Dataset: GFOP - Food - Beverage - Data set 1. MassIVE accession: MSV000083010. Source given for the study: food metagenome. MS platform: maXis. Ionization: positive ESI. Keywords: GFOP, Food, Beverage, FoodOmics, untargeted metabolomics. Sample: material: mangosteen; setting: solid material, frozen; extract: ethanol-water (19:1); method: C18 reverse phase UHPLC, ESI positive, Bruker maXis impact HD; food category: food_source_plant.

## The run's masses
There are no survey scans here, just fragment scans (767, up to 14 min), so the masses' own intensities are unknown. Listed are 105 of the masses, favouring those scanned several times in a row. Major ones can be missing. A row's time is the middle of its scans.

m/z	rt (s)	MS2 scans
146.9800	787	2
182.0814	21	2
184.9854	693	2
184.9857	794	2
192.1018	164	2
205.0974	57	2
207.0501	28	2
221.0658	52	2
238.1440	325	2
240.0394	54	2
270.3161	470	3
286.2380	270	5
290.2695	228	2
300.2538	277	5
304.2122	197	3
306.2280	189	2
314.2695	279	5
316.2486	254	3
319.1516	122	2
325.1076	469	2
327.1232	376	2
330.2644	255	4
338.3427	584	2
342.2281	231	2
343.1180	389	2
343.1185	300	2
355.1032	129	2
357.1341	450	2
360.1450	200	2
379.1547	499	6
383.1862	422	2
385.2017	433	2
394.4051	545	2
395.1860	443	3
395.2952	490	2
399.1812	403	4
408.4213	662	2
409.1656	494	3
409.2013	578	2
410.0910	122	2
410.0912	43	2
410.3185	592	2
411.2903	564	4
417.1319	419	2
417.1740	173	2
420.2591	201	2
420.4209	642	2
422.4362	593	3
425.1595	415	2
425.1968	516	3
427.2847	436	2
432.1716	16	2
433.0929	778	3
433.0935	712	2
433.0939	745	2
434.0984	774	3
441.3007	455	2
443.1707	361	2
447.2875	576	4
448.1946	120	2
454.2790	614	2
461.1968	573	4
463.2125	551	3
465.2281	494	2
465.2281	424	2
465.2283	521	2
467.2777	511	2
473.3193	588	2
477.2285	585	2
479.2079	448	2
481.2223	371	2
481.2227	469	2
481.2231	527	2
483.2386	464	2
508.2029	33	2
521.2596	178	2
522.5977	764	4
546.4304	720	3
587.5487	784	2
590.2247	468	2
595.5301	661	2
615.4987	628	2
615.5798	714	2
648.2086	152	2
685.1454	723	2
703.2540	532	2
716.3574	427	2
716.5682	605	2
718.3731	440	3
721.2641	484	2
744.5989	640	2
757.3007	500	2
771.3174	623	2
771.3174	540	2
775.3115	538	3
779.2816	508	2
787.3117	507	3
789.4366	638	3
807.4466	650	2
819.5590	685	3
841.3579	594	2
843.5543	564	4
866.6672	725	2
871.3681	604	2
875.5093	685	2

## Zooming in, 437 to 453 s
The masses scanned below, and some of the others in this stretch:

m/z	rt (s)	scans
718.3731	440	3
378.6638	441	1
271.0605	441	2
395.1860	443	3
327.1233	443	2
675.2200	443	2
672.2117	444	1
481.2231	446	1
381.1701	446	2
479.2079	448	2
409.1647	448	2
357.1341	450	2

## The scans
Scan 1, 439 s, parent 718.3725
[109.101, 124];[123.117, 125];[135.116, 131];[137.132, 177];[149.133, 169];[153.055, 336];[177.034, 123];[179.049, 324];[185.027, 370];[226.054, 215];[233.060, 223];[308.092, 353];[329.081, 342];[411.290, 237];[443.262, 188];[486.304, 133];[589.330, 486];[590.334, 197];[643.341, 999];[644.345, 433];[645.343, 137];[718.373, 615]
Likely formula C37H55N3O9S ([M+H]+, ion C37H56N3O9S+).
Peaks: 718.373 precursor; 643.341 C35H51N2O7S+; 589.330 C32H49N2O6S+; 486.304 C29H44NO3S+; 226.054 C10H12NO3S+; 185.027 C8H9O3S+; 153.055 C8H9O3+; 149.133 C11H17+; 137.132 C10H17+; 135.116 C10H15+; 123.117 C9H15+; 109.101 C8H13+

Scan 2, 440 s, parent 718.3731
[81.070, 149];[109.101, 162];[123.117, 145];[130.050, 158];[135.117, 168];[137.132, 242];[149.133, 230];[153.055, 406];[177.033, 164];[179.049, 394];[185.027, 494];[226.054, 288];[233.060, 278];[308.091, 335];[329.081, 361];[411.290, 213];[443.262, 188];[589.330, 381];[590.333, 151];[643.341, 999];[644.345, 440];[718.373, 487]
Likely formula C37H55N3O9S ([M+H]+, ion C37H56N3O9S+).
Peaks: 718.373 precursor; 643.341 C35H51N2O7S+; 589.330 C32H49N2O6S+; 443.262 C27H39O3S+; 226.054 C10H12NO3S+; 185.027 C8H9O3S+; 153.055 C8H9O3+; 149.133 C11H17+; 137.132 C10H17+; 135.117 C10H15+; 130.050 C5H8NO3+; 123.117 C9H15+; 109.101 C8H13+; 81.070 C6H9+

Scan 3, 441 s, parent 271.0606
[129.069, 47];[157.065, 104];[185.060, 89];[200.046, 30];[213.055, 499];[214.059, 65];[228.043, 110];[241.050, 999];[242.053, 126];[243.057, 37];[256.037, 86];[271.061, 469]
Composition C15H11O5+; not identified further.
Peaks: 271.061 precursor; 241.050 C14H9O4+; 228.043 C13H8O4+•; 213.055 C13H9O3+; 185.060 C12H9O2+; 157.065 C11H9O+

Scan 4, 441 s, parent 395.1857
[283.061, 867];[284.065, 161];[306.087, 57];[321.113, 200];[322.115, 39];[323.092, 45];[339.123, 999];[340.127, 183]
Likely formula C24H26O5 ([M+H]+, ion C24H27O5+). Class: Benzopyrans.
Peaks: 339.123 C20H19O5+; 323.092 C19H15O5+; 321.113 C20H17O4+; 283.061 C16H11O5+

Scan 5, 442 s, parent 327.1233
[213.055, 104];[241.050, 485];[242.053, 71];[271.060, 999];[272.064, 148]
Composition C19H19O5+; not identified further.
Peaks: 271.060 C15H11O5+; 241.050 C14H9O4+; 213.055 C13H9O3+

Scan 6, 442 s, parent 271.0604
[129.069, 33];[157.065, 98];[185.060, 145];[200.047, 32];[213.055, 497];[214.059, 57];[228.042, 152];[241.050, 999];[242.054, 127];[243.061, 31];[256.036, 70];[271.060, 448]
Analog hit: Aflatoxin b1 | COc1cc2c(c3oc(=O)c4c(c13)CCC4=O)C1C=COC1O2 | [M+H]+ | delta -42.0106 | -C2H2O. Formula C15H10O5, [M+H]+. Treat the relationship as a lead only.
Peaks: 271.060 precursor; 241.050 C14H9O4+; 228.042 C13H8O4+•; 213.055 C13H9O3+; 185.060 C12H9O2+; 157.065 C11H9O+

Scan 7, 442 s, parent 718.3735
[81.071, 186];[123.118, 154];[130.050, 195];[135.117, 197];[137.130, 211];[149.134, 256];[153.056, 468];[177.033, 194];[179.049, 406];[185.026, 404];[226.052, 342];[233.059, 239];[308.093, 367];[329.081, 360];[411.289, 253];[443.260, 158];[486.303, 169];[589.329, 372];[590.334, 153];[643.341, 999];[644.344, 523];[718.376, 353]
Likely formula C37H55N3O9S ([M+H]+, ion C37H56N3O9S+).
Peaks: 718.376 precursor; 643.341 C35H51N2O7S+; 589.329 C32H49N2O6S+; 486.303 C29H44NO3S+; 443.260 C27H39O3S+; 185.026 C8H9O3S+; 135.117 C10H15+; 130.050 C5H8NO3+; 123.118 C9H15+

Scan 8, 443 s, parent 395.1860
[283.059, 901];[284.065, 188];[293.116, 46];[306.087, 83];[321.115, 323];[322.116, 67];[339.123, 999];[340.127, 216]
Likely formula C24H26O5 ([M+H]+, ion C24H27O5+).
Peaks: 339.123 C20H19O5+; 283.059 C16H11O5+

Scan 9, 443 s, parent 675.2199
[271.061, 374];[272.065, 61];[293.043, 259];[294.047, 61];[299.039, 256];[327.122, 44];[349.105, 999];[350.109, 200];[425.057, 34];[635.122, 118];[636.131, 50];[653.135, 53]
Likely formula C19H18O5 ([2M+Na]+, ion C38H36NaO10+). Another ion of the same compound would help confirm this.
Peaks: 349.105 C19H18NaO5+; 327.122 C19H19O5+; 299.039 C12H11O9+; 293.043 C15H10NaO5+; 271.061 C15H11O5+

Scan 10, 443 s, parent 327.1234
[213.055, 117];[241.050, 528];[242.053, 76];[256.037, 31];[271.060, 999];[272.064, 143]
Elutes with scan 9, and the two masses fit one molecule, C19H18O5, as [2M+Na]+ there and [M+H]+ here. That would make the ion C19H19O5+.
Peaks: 271.060 C15H11O5+; 241.050 C14H9O4+; 213.055 C13H9O3+

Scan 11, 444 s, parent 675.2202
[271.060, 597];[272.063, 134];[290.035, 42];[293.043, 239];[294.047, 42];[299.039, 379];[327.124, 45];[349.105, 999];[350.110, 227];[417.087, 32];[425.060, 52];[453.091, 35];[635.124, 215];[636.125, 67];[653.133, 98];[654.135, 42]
Likely formula C19H18O5 ([2M+Na]+, ion C38H36NaO10+). Another ion of the same compound would help confirm this.
Peaks: 349.105 C19H18NaO5+; 327.124 C19H19O5+; 299.039 C12H11O9+; 293.043 C15H10NaO5+; 271.060 C15H11O5+

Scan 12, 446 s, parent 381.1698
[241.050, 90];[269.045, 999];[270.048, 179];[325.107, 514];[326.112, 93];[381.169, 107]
Likely formula C23H24O5 ([M+H]+, ion C23H25O5+).
Peaks: 381.169 precursor; 325.107 C19H17O5+; 269.045 C15H9O5+; 241.050 C14H9O4+

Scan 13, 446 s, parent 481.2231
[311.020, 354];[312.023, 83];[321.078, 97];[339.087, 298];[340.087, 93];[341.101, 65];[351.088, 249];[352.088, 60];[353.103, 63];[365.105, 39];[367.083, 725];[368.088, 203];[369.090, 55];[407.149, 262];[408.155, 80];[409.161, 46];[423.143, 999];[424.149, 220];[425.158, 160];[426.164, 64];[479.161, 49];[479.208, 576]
Candidate ion formulas, none certain: C23H38NaO7S+, score 0.11.

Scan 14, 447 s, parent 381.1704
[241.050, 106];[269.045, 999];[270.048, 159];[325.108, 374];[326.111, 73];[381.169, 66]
Likely formula C23H24O5 ([M+H]+, ion C23H25O5+).
Peaks: 381.169 precursor; 325.108 C19H17O5+; 269.045 C15H9O5+; 241.050 C14H9O4+

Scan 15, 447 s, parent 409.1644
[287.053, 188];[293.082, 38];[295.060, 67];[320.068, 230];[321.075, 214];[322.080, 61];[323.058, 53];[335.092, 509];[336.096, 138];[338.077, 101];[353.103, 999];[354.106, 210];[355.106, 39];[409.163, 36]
Likely formula C24H24O6 ([M+H]+, ion C24H25O6+).
Structure candidates for C24H24O6 [M+H]+, most likely first: 9-Hydroxycalabaxanthone, COc1c(O)cc2oc3cc4c(c(O)c3c(=O)c2c1CC=C(C)C)C=CC(C)(C)O4 (22%); COc1cc(O)c2c(=O)c3c4c(c(O)cc3oc2c1CC=C(C)C)OC(C)(C)C=C4 (7%); Garcimangosone B, COc1cc2oc3cc4c(c(O)c3c(=O)c2c2c1OC(C)(C)CC2)C=CC(C)(C)O4 (4%); other (67%)
Peaks: 409.163 precursor; 353.103 C20H17O6+; 335.092 C20H15O5+; 321.075 C19H13O5+; 320.068 C19H12O5+•; 295.060 C17H11O5+

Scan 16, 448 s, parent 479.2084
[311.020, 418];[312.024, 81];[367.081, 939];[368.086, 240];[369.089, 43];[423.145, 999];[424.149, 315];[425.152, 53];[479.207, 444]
Best ion formula, uncertain: C28H31O7+.
Peaks: 479.207 precursor; 423.145 C24H23O7+; 367.081 C20H15O7+

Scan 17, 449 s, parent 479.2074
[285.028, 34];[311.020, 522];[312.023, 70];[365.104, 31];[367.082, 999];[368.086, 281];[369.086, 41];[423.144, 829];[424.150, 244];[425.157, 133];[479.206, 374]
Best ion formula, uncertain: C28H31O7+.
Peaks: 479.206 precursor; 424.150 C24H24O7+•; 423.144 C24H23O7+; 367.082 C20H15O7+

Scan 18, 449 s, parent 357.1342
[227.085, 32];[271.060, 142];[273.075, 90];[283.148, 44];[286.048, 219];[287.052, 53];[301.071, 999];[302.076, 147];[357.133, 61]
Likely formula C20H20O6 ([M+H]+, ion C20H21O6+).
Peaks: 357.133 precursor; 301.071 C16H13O6+; 286.048 C15H10O6+•; 273.075 C15H13O5+; 271.060 C15H11O5+

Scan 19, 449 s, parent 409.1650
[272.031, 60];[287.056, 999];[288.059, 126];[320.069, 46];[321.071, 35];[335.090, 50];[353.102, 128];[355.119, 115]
Best ion formula, uncertain: C24H25O6+. Class: Benzopyrans.
Peaks: 355.119 C20H19O6+; 353.102 C20H17O6+; 335.090 C20H15O5+; 287.056 C15H11O6+

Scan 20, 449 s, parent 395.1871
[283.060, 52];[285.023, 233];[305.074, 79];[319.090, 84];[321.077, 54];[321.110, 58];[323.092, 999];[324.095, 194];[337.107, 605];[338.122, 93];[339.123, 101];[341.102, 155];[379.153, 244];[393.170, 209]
Likely formula C24H26O5 ([M+H]+, ion C24H27O5+). This scan alone may not settle the call.
Peaks: 379.153 C23H23O5+; 339.123 C20H19O5+; 337.107 C20H17O5+; 323.092 C19H15O5+; 283.060 C16H11O5+

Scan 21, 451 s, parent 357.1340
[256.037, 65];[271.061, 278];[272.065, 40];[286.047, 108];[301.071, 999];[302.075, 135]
Likely formula C20H20O6 ([M+H]+, ion C20H21O6+). Class: Benzopyrans.
Peaks: 301.071 C16H13O6+; 286.047 C15H10O6+•; 271.061 C15H11O5+

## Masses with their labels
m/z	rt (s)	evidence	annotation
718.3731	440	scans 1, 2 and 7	probably C37H55N3O9S [M+H]+
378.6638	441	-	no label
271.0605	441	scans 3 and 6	probably C15H10O5 [M+H]+
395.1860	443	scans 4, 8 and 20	probably C24H26O5 [M+H]+
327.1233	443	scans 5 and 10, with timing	probably [M+H]+ of the molecule that gives 675.2200 (C19H18O5)
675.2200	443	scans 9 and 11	probably C19H18O5 [2M+Na]+
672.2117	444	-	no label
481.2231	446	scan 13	no label
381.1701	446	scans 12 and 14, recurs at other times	probably C23H24O5 [M+H]+ (perhaps background, or a peak's tail)
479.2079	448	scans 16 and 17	tentatively C28H31O7+
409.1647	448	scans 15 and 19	probably C24H24O6 [M+H]+
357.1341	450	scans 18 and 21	probably C20H20O6 [M+H]+

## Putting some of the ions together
- At 443 s, 2 masses probably come from one molecule, C19H18O5: 675.2200 [2M+Na]+ and 327.1233 [M+H]+.